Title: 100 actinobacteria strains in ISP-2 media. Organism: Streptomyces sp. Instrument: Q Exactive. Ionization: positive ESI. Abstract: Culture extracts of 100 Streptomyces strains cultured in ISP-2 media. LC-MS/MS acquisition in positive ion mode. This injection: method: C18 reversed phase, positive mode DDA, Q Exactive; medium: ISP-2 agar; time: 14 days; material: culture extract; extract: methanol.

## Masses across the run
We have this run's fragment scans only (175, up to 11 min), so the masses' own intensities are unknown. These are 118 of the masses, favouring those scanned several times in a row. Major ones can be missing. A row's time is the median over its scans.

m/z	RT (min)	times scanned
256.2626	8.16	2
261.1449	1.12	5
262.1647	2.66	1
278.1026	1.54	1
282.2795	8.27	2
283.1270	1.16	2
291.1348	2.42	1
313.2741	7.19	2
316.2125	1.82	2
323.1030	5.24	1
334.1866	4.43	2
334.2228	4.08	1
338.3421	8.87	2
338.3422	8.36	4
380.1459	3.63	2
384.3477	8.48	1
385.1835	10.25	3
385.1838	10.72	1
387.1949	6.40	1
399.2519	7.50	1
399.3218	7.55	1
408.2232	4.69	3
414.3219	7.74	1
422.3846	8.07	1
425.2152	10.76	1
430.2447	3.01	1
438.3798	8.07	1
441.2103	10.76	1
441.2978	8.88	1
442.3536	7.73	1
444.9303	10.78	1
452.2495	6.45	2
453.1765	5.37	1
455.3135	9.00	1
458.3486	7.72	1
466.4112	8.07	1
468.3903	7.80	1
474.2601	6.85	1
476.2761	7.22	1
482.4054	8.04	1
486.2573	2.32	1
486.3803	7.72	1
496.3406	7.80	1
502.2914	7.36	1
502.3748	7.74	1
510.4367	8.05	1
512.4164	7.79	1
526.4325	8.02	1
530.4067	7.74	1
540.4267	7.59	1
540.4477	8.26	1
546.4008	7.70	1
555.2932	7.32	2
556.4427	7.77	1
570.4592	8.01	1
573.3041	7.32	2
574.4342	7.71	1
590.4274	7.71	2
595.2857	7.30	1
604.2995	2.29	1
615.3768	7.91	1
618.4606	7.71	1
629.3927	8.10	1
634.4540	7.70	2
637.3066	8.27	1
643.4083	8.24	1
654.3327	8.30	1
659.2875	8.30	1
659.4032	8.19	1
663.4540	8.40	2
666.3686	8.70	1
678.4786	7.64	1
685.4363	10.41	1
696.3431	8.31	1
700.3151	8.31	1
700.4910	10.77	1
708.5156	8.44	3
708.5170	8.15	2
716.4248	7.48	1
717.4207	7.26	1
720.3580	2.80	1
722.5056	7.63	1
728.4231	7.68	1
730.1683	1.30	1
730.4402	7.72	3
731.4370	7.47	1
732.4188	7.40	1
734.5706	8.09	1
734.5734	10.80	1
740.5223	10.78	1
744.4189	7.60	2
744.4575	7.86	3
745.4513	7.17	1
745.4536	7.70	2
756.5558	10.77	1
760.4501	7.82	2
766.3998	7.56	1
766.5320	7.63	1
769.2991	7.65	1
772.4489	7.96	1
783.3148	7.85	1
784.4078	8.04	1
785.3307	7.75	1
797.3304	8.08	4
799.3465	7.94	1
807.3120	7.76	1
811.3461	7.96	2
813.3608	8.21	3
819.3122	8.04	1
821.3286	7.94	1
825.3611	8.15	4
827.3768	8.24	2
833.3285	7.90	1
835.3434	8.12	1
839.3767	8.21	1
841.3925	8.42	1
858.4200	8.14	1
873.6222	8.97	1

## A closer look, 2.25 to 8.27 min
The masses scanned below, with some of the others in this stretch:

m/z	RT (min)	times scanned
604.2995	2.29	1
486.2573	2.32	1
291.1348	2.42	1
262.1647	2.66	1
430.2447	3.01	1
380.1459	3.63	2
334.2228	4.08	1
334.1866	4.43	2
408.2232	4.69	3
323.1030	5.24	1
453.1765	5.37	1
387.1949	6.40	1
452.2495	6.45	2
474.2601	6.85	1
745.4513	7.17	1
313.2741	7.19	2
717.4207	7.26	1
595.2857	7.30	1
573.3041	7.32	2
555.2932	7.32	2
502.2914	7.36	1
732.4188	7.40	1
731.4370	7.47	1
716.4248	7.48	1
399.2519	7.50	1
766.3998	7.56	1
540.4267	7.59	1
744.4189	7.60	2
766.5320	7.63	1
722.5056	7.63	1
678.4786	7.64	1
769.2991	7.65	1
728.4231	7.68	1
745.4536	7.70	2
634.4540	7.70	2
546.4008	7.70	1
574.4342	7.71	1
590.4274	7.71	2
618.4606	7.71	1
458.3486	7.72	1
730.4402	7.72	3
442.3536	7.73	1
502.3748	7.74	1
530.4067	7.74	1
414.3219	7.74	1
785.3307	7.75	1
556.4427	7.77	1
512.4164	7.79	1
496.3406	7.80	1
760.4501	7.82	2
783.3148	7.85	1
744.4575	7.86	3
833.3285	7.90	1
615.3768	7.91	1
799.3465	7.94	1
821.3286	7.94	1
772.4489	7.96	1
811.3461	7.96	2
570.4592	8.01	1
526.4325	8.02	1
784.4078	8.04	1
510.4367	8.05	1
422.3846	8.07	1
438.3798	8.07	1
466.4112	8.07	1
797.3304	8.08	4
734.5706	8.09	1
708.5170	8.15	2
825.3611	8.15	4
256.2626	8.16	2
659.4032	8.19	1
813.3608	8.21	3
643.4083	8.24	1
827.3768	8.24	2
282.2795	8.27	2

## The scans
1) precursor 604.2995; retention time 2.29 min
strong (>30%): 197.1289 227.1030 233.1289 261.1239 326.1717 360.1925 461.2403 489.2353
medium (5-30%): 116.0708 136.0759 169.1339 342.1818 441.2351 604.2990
Likely beta-casochemotide-1, CC(C)C(NC(=O)C1CCCN1C(=O)C(N)Cc1ccc(O)cc1)C(=O)NC(CCC(=O)O)C(=O)N1CCCC1C(=O)O or a close isomer (C29H41N5O9, [M+H]+).
Peak formulas, by exact mass:
  604.2990 precursor
  489.2353 C24H33N4O7+ (C5H9NO2 lost)
  461.2403 C23H33N4O6+ (C6H9NO3 lost)
  441.2351 C20H33N4O7+ (C9H9NO2 lost)
  360.1925 C19H26N3O4+
  342.1818 C19H24N3O3+
  326.1717 C15H24N3O5+
  261.1239 C14H17N2O3+
  233.1289 C13H17N2O2+
  227.1030 C10H15N2O4+
  197.1289 C10H17N2O2+
  169.1339 C9H17N2O+
  136.0759 C8H10NO+
  116.0708 C5H10NO2+

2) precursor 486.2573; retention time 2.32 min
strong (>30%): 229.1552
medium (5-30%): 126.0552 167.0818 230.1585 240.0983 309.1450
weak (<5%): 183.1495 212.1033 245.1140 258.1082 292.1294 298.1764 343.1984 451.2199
By mass alone: 126.0552 C6H8NO2+.

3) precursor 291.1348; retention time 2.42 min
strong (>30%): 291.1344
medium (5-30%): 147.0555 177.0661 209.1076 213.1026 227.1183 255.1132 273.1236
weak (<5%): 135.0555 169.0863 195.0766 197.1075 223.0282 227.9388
Precursor loses H2O to 273.1236, 2 H2O to 255.1132, CH2O2 + H2O to 227.1183. Ranked ion formulas (unconfirmed): C15H19N2O4+, score 0.85. If right, neutral C15H18N2O4, [M+H]+. Assuming C15H19N2O4+: assigned product ions: 273.1236 C15H17N2O3+, 255.1132 C15H15N2O2+, 227.1183 C14H15N2O+, 213.1026 C13H13N2O+, 209.1076 C14H13N2+, 197.1075 C13H13N2+, 195.0766 C9H11N2O3+, 177.0661 C9H9N2O2+, 169.0863 C9H13O3+, 147.0555 C8H7N2O+, 135.0555 C7H7N2O+.

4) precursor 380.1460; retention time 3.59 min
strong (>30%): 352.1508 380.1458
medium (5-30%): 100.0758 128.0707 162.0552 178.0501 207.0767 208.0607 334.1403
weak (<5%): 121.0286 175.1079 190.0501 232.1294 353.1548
Likely formula C17H21N3O7 ([M+H]+, ion C17H22N3O7+).
Peak formulas, by exact mass:
  380.1458 precursor
  352.1508 C16H22N3O6+ (CO lost)
  334.1403 C16H20N3O5+ (CH2O2 lost)
  232.1294 C9H18N3O4+ (C8H4O3 lost)
  208.0607 C10H10NO4+ (C7H12N2O3 lost)
  207.0767 C10H11N2O3+ (C7H11NO4 lost)
  190.0501 C10H8NO3+ (C7H14N2O4 lost)
  178.0501 C9H8NO3+
  175.1079 C7H15N2O3+
  162.0552 C9H8NO2+
  128.0707 C6H10NO2+
  121.0286 C7H5O2+
  100.0758 C5H10NO+
Ranked candidates for C17H21N3O7 [M+H]+:
  O=CN(O)CCCCC(NC(=O)C1COC(c2ccccc2O)=N1)C(=O)O (in silico), p=10%
  other, p=90%

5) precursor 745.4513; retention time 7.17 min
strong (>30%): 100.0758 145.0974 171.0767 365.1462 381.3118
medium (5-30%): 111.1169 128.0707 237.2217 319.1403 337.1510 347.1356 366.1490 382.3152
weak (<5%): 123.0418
By mass alone: 145.0974 C6H13N2O2+, 128.0707 C6H10NO2+, 111.1169 C8H15+, 100.0758 C5H10NO+.

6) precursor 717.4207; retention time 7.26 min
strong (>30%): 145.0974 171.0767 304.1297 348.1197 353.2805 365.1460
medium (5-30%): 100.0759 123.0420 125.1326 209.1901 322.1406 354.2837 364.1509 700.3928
By mass alone: 125.1326 C9H17+, 100.0759 C5H10NO+.

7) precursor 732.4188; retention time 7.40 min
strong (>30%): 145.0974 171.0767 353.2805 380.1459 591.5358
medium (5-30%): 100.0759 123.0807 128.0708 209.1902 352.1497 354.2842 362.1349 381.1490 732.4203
By mass alone: 145.0974 C6H13N2O2+, 128.0708 C6H10NO2+, 100.0759 C5H10NO+.

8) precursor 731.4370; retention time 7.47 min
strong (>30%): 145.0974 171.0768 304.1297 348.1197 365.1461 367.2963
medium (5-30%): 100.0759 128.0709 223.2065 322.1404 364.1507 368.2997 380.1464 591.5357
By mass alone: 145.0974 C6H13N2O2+, 128.0709 C6H10NO2+, 100.0759 C5H10NO+. Ranked ion formulas (unconfirmed): C42H59N4O7+, score 0.15.

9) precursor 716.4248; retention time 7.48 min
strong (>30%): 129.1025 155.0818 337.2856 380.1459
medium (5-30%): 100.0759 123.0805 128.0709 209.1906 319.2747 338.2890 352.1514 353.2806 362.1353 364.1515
By mass alone: 129.1025 C6H13N2O+, 128.0709 C6H10NO2+, 100.0759 C5H10NO+.

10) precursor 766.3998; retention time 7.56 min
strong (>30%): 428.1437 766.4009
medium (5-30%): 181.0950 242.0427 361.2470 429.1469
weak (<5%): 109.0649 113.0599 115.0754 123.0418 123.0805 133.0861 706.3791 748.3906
Tentatively CCCCCCCCCC(OC(=O)C(CCCCN(O)C(=O)CC)NC(=O)c1coc(-c2ccccc2O)n1)C(C)C(=O)NC1CCCCN(O)C1=O or a related isomer (C38H57N5O10, [M+Na]+).
Peak formulas, by exact mass:
  766.4009 precursor
  706.3791 C36H53N5NaO8+ (C2H4O2 lost)
  181.0950 C7H14N2NaO2+
Ranked candidates for C38H57N5O10 [M+Na]+:
  CCCCCCCCCC(OC(=O)C(CCCCN(O)C(=O)CC)NC(=O)c1coc(-c2ccccc2O)n1)C(C)C(=O)NC1CCCCN(O)C1=O, p=34%
  Nocobactin NA 10152B, CCCCCCCCCC(OC(=O)C(CCCCN(O)C(C)=O)NC(=O)c1nc(-c2ccccc2O)oc1C)C(C)C(=O)NC1CCCCN(O)C1=O, p=19%
  CCCCCCCCCC(OC(=O)C(CCCCN(O)C(C)=O)NC(=O)C1=C(C)OC(=C2C=CC=CC2=O)N1)C(C)C(=O)NC1CCCCN(O)C1=O, p=4%
  other, p=43%

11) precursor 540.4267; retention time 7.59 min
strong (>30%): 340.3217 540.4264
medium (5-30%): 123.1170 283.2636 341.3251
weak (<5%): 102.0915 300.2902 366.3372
Likely formula C31H57NO6 ([M+H]+, ion C31H58NO6+).
Peak formulas, by exact mass:
  540.4264 precursor
  340.3217 C21H42NO2+
  283.2636 C18H35O2+
  123.1170 C9H15+
Ranked candidates for C31H57NO6 [M+H]+:
  CCCCCCCCCCCCCCCC(=O)OCCN1C(C)(C)CC(OC(=O)CCC(=O)O)CC1(C)C (in silico), p=23%
  other, p=77%

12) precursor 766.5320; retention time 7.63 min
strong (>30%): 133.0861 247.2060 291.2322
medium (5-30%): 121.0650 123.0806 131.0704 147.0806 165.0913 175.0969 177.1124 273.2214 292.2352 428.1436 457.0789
Tentatively CCCCCCCCCc1ccc(OCCOCCOCCOCCOCCOCCOCCOCCOCCOCCOCCOCCO)cc1 or a related isomer (C39H72O13, [M+NH4]+).
Peak formulas, by exact mass:
  291.2322 C19H31O2+
  273.2214 C19H29O+
  247.2060 C17H27O+
  177.1124 C8H17O4+
  175.0969 C8H15O4+
  165.0913 C10H13O2+
  147.0806 C10H11O+
  133.0861 C6H13O3+
  131.0704 C6H11O3+
  121.0650 C8H9O+
Ranked candidates for C39H72O13 [M+NH4]+:
  CCCCCCCCCc1ccc(OCCOCCOCCOCCOCCOCCOCCOCCOCCOCCOCCOCCO)cc1, p=36%
  CCC(C)CCC(CC)c1ccc(OCCOCCOCCOCCOCCOCCOCCOCCOCCOCCOCCOCCO)cc1, p=4%
  CCCCCCC(C)(C)c1ccc(OCCOCCOCCOCCOCCOCCOCCOCCOCCOCCOCCOCCO)cc1, p=3%
  other, p=57%

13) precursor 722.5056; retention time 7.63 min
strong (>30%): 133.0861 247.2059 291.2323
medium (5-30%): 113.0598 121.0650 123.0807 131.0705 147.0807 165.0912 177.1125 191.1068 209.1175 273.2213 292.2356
Tentatively CCCCCCCCCc1ccc(OCCOCCOCCOCCOCCOCCOCCOCCOCCOCCOCCO)cc1 or a related isomer (C37H68O12, [M+NH4]+).
Peak formulas, by exact mass:
  291.2323 C19H31O2+
  273.2213 C19H29O+
  247.2059 C17H27O+
  209.1175 C12H17O3+
  191.1068 C12H15O2+
  177.1125 C8H17O4+
  165.0912 C10H13O2+
  147.0807 C10H11O+
  133.0861 C6H13O3+
  131.0705 C6H11O3+
  121.0650 C8H9O+
  113.0598 C6H9O2+
Ranked candidates for C37H68O12 [M+NH4]+:
  CCCCCCCCCc1ccc(OCCOCCOCCOCCOCCOCCOCCOCCOCCOCCOCCO)cc1, p=39%
  CCCCCCC(C)(C)c1ccc(OCCOCCOCCOCCOCCOCCOCCOCCOCCOCCOCCO)cc1, p=5%
  CCC(C)CCC(CC)c1ccc(OCCOCCOCCOCCOCCOCCOCCOCCOCCOCCOCCO)cc1, p=5%
  CCCCCC(C)(CC)c1ccc(OCCOCCOCCOCCOCCOCCOCCOCCOCCOCCOCCO)cc1, p=4%
  other, p=47%

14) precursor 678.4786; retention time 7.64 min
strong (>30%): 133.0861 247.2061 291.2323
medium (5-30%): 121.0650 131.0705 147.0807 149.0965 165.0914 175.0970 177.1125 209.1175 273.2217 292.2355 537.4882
Tentatively CCCCCCCCCc1ccc(OCCOCCOCCOCCOCCOCCOCCOCCOCCOCCO)cc1 or a related isomer (C35H64O11, [M+NH4]+). Likely class: Phenol ethers.
Peak formulas, by exact mass:
  537.4882 C34H65O4+ (CH3NO7 lost)
  291.2323 C19H31O2+
  273.2217 C19H29O+
  247.2061 C17H27O+
  209.1175 C12H17O3+
  177.1125 C8H17O4+
  175.0970 C8H15O4+
  165.0914 C10H13O2+
  149.0965 C10H13O+
  147.0807 C10H11O+
  133.0861 C6H13O3+
  131.0705 C6H11O3+
  121.0650 C8H9O+
Ranked candidates for C35H64O11 [M+NH4]+:
  CCCCCCCCCc1ccc(OCCOCCOCCOCCOCCOCCOCCOCCOCCOCCO)cc1, p=20%
  CCCCCC(C)(CC)c1ccc(OCCOCCOCCOCCOCCOCCOCCOCCOCCOCCO)cc1, p=3%
  other, p=77%

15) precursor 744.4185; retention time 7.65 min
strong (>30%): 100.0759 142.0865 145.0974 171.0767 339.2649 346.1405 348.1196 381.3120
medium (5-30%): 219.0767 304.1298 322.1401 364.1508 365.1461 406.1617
Comes out with scan 10, and the two masses fit one molecule, C38H57N5O10, as [M+Na]+ there and [M+H]+ here. From this scan alone: Tentatively Nocobactin NA 10152B, CCCCCCCCCC(OC(=O)C(CCCCN(O)C(C)=O)NC(=O)c1nc(-c2ccccc2O)oc1C)C(C)C(=O)NC1CCCCN(O)C1=O or a related isomer (C38H57N5O10, [M+H]+).
Peak formulas, by exact mass:
  406.1617 C19H24N3O7+
  381.3120 C22H41N2O3+
  364.1508 C17H22N3O6+
  348.1196 C16H18N3O6+
  346.1405 C17H20N3O5+
  339.2649 C19H35N2O3+
  322.1401 C15H20N3O5+
  304.1298 C15H18N3O4+
  219.0767 C11H11N2O3+
  171.0767 C7H11N2O3+
  145.0974 C6H13N2O2+
  142.0865 C7H12NO2+
  100.0759 C5H10NO+
Ranked candidates for C38H57N5O10 [M+H]+:
  Nocobactin NA 10152B, CCCCCCCCCC(OC(=O)C(CCCCN(O)C(C)=O)NC(=O)c1nc(-c2ccccc2O)oc1C)C(C)C(=O)NC1CCCCN(O)C1=O, p=36%
  other, p=64%

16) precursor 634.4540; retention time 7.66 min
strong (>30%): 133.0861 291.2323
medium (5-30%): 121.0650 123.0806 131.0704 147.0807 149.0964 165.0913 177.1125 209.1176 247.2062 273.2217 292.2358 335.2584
Tentatively Nonoxynol-9, CCCCCCCCCc1ccc(OCCOCCOCCOCCOCCOCCOCCOCCOCCO)cc1 (C33H60O10, [M+NH4]+). Likely class: Phenol ethers.
Peak formulas, by exact mass:
  335.2584 C21H35O3+
  291.2323 C19H31O2+
  273.2217 C19H29O+
  247.2062 C17H27O+
  209.1176 C12H17O3+
  177.1125 C8H17O4+
  165.0913 C10H13O2+
  149.0964 C10H13O+
  147.0807 C10H11O+
  133.0861 C6H13O3+
  131.0704 C6H11O3+
  121.0650 C8H9O+
Ranked candidates for C33H60O10 [M+NH4]+:
  Nonoxynol-9, CCCCCCCCCc1ccc(OCCOCCOCCOCCOCCOCCOCCOCCOCCO)cc1, p=65%
  CCC(C)CC(C)(CC)c1ccc(OCCOCCOCCOCCOCCOCCOCCOCCOCCO)cc1, p=6%
  CCC(C)CCC(CC)c1ccc(OCCOCCOCCOCCOCCOCCOCCOCCOCCO)cc1, p=5%
  CCCCCCC(C)(C)c1ccc(OCCOCCOCCOCCOCCOCCOCCOCCOCCO)cc1, p=4%
  other, p=20%

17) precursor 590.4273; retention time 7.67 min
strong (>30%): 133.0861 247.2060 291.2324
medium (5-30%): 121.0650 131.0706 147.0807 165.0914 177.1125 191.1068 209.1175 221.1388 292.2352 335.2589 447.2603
Tentatively CCCCCCCCCc1ccc(OCCOCCOCCOCCOCCOCCOCCOCCO)cc1 or a related isomer (C31H56O9, [M+NH4]+).
Peak formulas, by exact mass:
  447.2603 C22H39O9+ (C9H21N lost)
  291.2324 C19H31O2+
  247.2060 C17H27O+
  209.1175 C12H17O3+
  191.1068 C12H15O2+
  165.0914 C10H13O2+
  147.0807 C10H11O+
  131.0706 C6H11O3+
  121.0650 C8H9O+
Ranked candidates for C31H56O9 [M+NH4]+:
  CCCCCCCCCc1ccc(OCCOCCOCCOCCOCCOCCOCCOCCO)cc1, p=32%
  CCCCCCC(C)(C)c1ccc(OCCOCCOCCOCCOCCOCCOCCOCCO)cc1, p=6%
  CCC(C)CCC(CC)c1ccc(OCCOCCOCCOCCOCCOCCOCCOCCO)cc1, p=4%
  CCCCC(CCCC)c1ccc(OCCOCCOCCOCCOCCOCCOCCOCCO)cc1, p=4%
  CCCCCC(C)(CC)c1ccc(OCCOCCOCCOCCOCCOCCOCCOCCO)cc1, p=3%
  other, p=51%

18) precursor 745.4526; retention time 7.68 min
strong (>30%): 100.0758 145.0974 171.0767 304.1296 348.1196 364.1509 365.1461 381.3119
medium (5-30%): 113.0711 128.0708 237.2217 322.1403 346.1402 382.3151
By mass alone: 145.0974 C6H13N2O2+, 128.0708 C6H10NO2+, 113.0711 C5H9N2O+, 100.0758 C5H10NO+.

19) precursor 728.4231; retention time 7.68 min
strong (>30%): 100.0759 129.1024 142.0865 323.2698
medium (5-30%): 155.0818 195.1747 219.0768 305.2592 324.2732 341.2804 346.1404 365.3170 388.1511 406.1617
Likely formula C38H57N5O9 ([M+H]+, ion C38H58N5O9+).
Peak formulas, by exact mass:
  406.1617 C19H24N3O7+
  388.1511 C19H22N3O6+
  365.3170 C22H41N2O2+
  346.1404 C17H20N3O5+
  341.2804 C19H37N2O3+
  323.2698 C19H35N2O2+
  305.2592 C19H33N2O+
  219.0768 C11H11N2O3+
  195.1747 C13H23O+
  155.0818 C7H11N2O2+
  142.0865 C7H12NO2+
  129.1024 C6H13N2O+
  100.0759 C5H10NO+

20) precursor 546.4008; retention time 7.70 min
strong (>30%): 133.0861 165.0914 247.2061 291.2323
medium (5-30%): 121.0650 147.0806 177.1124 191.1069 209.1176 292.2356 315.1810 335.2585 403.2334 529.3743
Tentatively CCCCCCCCCc1ccc(OCCOCCOCCOCCOCCOCCOCCO)cc1 or a related isomer (C29H52O8, [M+NH4]+).
Peak formulas, by exact mass:
  529.3743 C29H53O8+ (NH3 lost)
  403.2334 C20H35O8+ (C9H21N lost)
  315.1810 C16H27O6+
  291.2323 C19H31O2+
  247.2061 C17H27O+
  209.1176 C12H17O3+
  191.1069 C12H15O2+
  165.0914 C10H13O2+
  147.0806 C10H11O+
  121.0650 C8H9O+
Ranked candidates for C29H52O8 [M+NH4]+:
  CCCCCCCCCc1ccc(OCCOCCOCCOCCOCCOCCOCCO)cc1, p=21%
  CCCCCCC(C)(C)c1ccc(OCCOCCOCCOCCOCCOCCOCCO)cc1, p=17%
  other, p=62%

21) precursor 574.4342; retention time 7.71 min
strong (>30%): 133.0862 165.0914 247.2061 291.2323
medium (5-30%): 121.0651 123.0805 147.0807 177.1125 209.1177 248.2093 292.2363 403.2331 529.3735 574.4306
Ion formula probably C31H60NO8+. The call may need more than this one scan.
Peak formulas, by exact mass:
  574.4306 precursor
  529.3735 C29H53O8+ (C2H7N lost)
  403.2331 C20H35O8+ (C11H25N lost)
  291.2323 C19H31O2+
  247.2061 C17H27O+
  209.1177 C12H17O3+
  165.0914 C10H13O2+
  147.0807 C10H11O+
  121.0651 C8H9O+

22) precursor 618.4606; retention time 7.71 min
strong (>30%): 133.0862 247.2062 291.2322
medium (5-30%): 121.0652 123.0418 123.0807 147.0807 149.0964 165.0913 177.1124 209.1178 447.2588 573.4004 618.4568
By mass alone: 149.0964 C10H13O+, 133.0862 C6H13O3+, 121.0652 C8H9O+. Commonly read as 133.0862 (polyethylene glycol unit), though other structures fit.

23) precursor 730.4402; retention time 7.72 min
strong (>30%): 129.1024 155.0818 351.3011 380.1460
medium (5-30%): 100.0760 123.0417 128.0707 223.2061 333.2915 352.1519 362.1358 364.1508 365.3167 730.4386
Likely formula C38H59N5O9 ([M+H]+, ion C38H60N5O9+).
Peak formulas, by exact mass:
  730.4386 precursor
  380.1460 C17H22N3O7+
  365.3167 C22H41N2O2+
  364.1508 C17H22N3O6+
  362.1358 C17H20N3O6+
  351.3011 C21H39N2O2+
  333.2915 C21H37N2O+
  223.2061 C15H27O+
  155.0818 C7H11N2O2+
  129.1024 C6H13N2O+
  128.0707 C6H10NO2+
  100.0760 C5H10NO+

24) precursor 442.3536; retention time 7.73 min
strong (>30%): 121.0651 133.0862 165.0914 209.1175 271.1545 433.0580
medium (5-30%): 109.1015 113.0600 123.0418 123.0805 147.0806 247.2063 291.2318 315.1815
Likely formula C25H44O5 ([M+NH4]+, ion C25H48NO5+).
Peak formulas, by exact mass:
  271.1545 C14H23O5+ (C11H25N lost)
  209.1175 C12H17O3+
  165.0914 C10H13O2+
  147.0806 C10H11O+
  121.0651 C8H9O+
  113.0600 C6H9O2+
  109.1015 C8H13+

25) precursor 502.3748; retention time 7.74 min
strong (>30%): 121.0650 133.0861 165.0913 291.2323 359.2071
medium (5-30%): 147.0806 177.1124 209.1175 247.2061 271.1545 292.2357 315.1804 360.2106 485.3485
Tentatively CCCCCCCCCc1ccc(OCCOCCOCCOCCOCCOCCO)cc1 or a related isomer (C27H48O7, [M+NH4]+).
Peak formulas, by exact mass:
  485.3485 C27H49O7+ (NH3 lost)
  359.2071 C18H31O7+ (C9H21N lost)
  315.1804 C16H27O6+ (C11H25NO lost)
  271.1545 C14H23O5+
  247.2061 C17H27O+
  209.1175 C12H17O3+
  165.0913 C10H13O2+
  147.0806 C10H11O+
  121.0650 C8H9O+
Ranked candidates for C27H48O7 [M+NH4]+:
  CCCCCCCCCc1ccc(OCCOCCOCCOCCOCCOCCO)cc1, p=37%
  CCCCCCC(C)(C)c1ccc(OCCOCCOCCOCCOCCOCCO)cc1, p=29%
  CCC(C)CCC(CC)c1ccc(OCCOCCOCCOCCOCCOCCO)cc1, p=4%
  other, p=30%

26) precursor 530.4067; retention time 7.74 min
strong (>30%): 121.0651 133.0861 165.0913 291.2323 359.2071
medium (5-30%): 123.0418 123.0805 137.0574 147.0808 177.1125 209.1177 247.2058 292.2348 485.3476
Precursor loses C2H7N to 485.3476. By mass alone: 133.0861 C6H13O3+, 121.0651 C8H9O+. Commonly read as 133.0861 (polyethylene glycol unit), though other structures fit.

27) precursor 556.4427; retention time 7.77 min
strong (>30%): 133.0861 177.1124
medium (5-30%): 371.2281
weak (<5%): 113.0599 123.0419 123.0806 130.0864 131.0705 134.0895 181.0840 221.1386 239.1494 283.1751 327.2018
Tentatively Octaethylene glycol monododecyl ether, CCCCCCCCCCCCOCCOCCOCCOCCOCCOCCOCCOCCO or a related isomer (C28H58O9, [M+NH4]+).
Peak formulas, by exact mass:
  371.2281 C16H35O9+ (C12H27N lost)
  327.2018 C14H31O8+
  283.1751 C12H27O7+
  177.1124 C8H17O4+
  133.0861 C6H13O3+

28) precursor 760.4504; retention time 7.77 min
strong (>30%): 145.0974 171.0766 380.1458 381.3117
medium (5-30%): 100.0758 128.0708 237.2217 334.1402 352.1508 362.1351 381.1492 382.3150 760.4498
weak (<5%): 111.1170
By mass alone: 145.0974 C6H13N2O2+, 128.0708 C6H10NO2+, 100.0758 C5H10NO+.

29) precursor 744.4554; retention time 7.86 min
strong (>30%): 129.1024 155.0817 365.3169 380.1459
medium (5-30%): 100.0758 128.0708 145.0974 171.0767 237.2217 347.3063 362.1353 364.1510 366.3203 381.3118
By mass alone: 155.0817 C7H11N2O2+, 145.0974 C6H13N2O2+, 129.1024 C6H13N2O+, 128.0708 C6H10NO2+, 100.0758 C5H10NO+.

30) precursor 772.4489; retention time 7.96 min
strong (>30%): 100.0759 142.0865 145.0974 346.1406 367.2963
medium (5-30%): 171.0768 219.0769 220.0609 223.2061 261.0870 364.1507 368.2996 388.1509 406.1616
Ion formula probably C40H62N5O10+. Likely class: Carboxylic acids and derivatives.
Peak formulas, by exact mass:
  406.1616 C19H24N3O7+
  388.1509 C19H22N3O6+
  367.2963 C21H39N2O3+
  364.1507 C17H22N3O6+
  346.1406 C17H20N3O5+
  261.0870 C13H13N2O4+
  223.2061 C15H27O+
  219.0769 C11H11N2O3+
  171.0768 C7H11N2O3+
  145.0974 C6H13N2O2+
  142.0865 C7H12NO2+
  100.0759 C5H10NO+

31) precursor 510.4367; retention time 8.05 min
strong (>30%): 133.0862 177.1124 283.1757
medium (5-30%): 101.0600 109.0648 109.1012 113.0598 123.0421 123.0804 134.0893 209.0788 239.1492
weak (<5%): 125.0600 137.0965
Likely formula C27H56O7 ([M+NH4]+, ion C27H60NO7+).
Peak formulas, by exact mass:
  283.1757 C12H27O7+
  239.1492 C10H23O6+
  137.0965 C9H13O+
  125.0600 C7H9O2+
  113.0598 C6H9O2+
  109.1012 C8H13+
  109.0648 C7H9O+
  101.0600 C5H9O2+
Ranked candidates for C27H56O7 [M+NH4]+:
  CCCCCCCCCCCCCCCOCCOCCOCCOCCOCCOCCO, p=33%
  CCCCCCCCCCCCCC(C)OCCOCCOCCOCCOCCOCCO (in silico), p=6%
  other, p=61%

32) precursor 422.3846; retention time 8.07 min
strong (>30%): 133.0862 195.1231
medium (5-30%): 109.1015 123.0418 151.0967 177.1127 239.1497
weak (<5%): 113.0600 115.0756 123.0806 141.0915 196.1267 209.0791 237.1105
Likely formula C23H48O5 ([M+NH4]+, ion C23H52NO5+).
Peak formulas, by exact mass:
  195.1231 C8H19O5+
  151.0967 C6H15O4+
  115.0756 C6H11O2+
  109.1015 C8H13+
Ranked candidates for C23H48O5 [M+NH4]+:
  2-[2-[2-(2-pentadecoxyethoxy)ethoxy]ethoxy]ethanol, CCCCCCCCCCCCCCCOCCOCCOCCOCCO, p=48%
  other, p=52%

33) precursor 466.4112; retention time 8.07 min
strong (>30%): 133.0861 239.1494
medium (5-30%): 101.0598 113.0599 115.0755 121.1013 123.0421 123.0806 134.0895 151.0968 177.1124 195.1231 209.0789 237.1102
Ion formula probably C25H56NO6+.
Peak formulas, by exact mass:
  239.1494 C10H23O6+
  195.1231 C8H19O5+
  151.0968 C6H15O4+
  121.1013 C9H13+
  115.0755 C6H11O2+
  113.0599 C6H9O2+
  101.0598 C5H9O2+
Ranked candidates for C25H52O6 [M+NH4]+:
  CCCCCCCCCCCCCCCOCCOCCOCCOCCOCCO, p=22%
  CCCCCCCCCCCCCC(C)OCCOCCOCCOCCOCCO (in silico), p=3%
  other, p=75%

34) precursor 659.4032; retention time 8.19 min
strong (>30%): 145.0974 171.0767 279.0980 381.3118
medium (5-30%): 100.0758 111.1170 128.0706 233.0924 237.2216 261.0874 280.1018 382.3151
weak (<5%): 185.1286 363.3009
By mass alone: 145.0974 C6H13N2O2+, 111.1170 C8H15+, 100.0758 C5H10NO+.

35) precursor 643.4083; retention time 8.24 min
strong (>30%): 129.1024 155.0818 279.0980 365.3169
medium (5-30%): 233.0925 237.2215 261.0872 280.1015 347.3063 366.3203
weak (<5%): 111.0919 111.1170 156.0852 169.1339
By mass alone: 155.0818 C7H11N2O2+, 129.1024 C6H13N2O+.

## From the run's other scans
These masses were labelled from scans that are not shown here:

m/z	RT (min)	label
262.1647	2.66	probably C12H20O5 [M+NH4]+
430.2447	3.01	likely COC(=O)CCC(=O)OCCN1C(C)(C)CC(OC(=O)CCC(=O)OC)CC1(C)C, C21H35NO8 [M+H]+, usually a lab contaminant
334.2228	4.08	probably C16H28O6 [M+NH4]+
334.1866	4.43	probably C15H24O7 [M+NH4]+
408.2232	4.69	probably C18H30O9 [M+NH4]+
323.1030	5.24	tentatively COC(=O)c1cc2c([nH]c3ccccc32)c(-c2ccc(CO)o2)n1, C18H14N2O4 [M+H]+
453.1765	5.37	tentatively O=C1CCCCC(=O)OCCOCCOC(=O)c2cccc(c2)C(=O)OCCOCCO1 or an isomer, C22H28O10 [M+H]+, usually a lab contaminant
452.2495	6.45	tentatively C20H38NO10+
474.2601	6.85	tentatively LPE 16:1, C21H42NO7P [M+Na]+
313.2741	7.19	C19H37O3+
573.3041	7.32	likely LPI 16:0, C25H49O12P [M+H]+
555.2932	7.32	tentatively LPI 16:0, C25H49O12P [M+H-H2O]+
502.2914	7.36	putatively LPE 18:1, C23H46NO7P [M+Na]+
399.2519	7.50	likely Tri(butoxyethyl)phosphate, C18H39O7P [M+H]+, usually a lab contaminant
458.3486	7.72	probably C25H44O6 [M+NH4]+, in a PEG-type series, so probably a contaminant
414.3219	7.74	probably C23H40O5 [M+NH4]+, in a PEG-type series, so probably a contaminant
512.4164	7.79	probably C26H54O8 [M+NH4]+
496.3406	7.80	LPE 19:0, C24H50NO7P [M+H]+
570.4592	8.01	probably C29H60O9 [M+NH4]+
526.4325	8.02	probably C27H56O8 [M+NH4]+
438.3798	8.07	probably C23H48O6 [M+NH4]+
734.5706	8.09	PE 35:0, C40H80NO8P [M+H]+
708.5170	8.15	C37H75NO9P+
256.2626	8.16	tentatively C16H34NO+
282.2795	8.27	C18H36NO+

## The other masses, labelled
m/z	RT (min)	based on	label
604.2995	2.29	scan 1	likely beta-casochemotide-1 or an isomer, C29H41N5O9 [M+H]+
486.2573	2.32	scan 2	unknown
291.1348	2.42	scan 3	unknown
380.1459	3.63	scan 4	probably C17H21N3O7 [M+H]+
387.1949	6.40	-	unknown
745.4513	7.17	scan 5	unknown
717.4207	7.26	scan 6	unknown
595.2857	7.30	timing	probably [M+Na]+ of the molecule that gives 573.3041 (likely LPI 16:0)
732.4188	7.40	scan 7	unknown
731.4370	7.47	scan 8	unknown
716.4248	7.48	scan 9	unknown
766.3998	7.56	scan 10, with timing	tentatively CCCCCCCCCC(OC(=O)C(CCCCN(O)C(=O)CC)NC(=O)c1coc(-c2ccccc2O)n1)C(C)C(=O)NC1CCCCN(O)C1=O or an isomer, C38H57N5O10 [M+Na]+, though it may just be [M+Na]+ of the molecule that gives 744.4189 (tentatively Nocobactin NA 10152B or an isomer)
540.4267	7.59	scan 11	probably C31H57NO6 [M+H]+
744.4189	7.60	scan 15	tentatively Nocobactin NA 10152B or an isomer, C38H57N5O10 [M+H]+
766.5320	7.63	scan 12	tentatively CCCCCCCCCc1ccc(OCCOCCOCCOCCOCCOCCOCCOCCOCCOCCOCCOCCO)cc1 or an isomer, C39H72O13 [M+NH4]+, usually a lab contaminant
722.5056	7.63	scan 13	tentatively CCCCCCCCCc1ccc(OCCOCCOCCOCCOCCOCCOCCOCCOCCOCCOCCO)cc1 or an isomer, C37H68O12 [M+NH4]+, usually a lab contaminant
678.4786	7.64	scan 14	tentatively CCCCCCCCCc1ccc(OCCOCCOCCOCCOCCOCCOCCOCCOCCOCCO)cc1 or an isomer, C35H64O11 [M+NH4]+, usually a lab contaminant
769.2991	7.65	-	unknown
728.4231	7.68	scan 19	probably C38H57N5O9 [M+H]+
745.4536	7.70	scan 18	unknown
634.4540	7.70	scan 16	tentatively Nonoxynol-9, C33H60O10 [M+NH4]+, usually a lab contaminant
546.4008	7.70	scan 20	tentatively CCCCCCCCCc1ccc(OCCOCCOCCOCCOCCOCCOCCO)cc1 or an isomer, C29H52O8 [M+NH4]+, usually a lab contaminant
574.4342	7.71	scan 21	tentatively C31H60NO8+, in a PEG-type series, so probably a contaminant
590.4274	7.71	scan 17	tentatively CCCCCCCCCc1ccc(OCCOCCOCCOCCOCCOCCOCCOCCO)cc1 or an isomer, C31H56O9 [M+NH4]+, usually a lab contaminant
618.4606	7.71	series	likely an ethoxylated polymer, in a series with steps of C2H4O
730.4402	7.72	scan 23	probably C38H59N5O9 [M+H]+
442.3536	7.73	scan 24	probably C25H44O5 [M+NH4]+, in a PEG-type series, so probably a contaminant
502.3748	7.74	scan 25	tentatively CCCCCCCCCc1ccc(OCCOCCOCCOCCOCCOCCO)cc1 or an isomer, C27H48O7 [M+NH4]+, usually a lab contaminant
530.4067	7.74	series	likely an ethoxylated polymer, in a series with steps of C2H4O
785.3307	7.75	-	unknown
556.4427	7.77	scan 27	tentatively Octaethylene glycol monododecyl ether or an isomer, C28H58O9 [M+NH4]+, usually a lab contaminant
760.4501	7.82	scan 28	unknown
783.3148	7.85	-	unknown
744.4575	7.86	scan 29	unknown
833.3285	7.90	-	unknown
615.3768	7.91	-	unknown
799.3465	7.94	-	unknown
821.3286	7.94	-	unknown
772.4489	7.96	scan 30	tentatively C40H62N5O10+
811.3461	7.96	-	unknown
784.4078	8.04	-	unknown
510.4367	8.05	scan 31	probably C27H56O7 [M+NH4]+
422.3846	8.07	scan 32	probably C23H48O5 [M+NH4]+
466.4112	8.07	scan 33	tentatively C25H56NO6+
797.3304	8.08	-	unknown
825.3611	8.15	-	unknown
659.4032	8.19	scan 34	unknown
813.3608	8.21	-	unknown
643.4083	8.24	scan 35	unknown
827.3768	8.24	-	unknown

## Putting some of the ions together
- At 7.32 min, 2 masses probably come from one molecule, likely LPI 16:0 (C25H49O12P): 573.3041 [M+H]+ and 595.2857 [M+Na]+.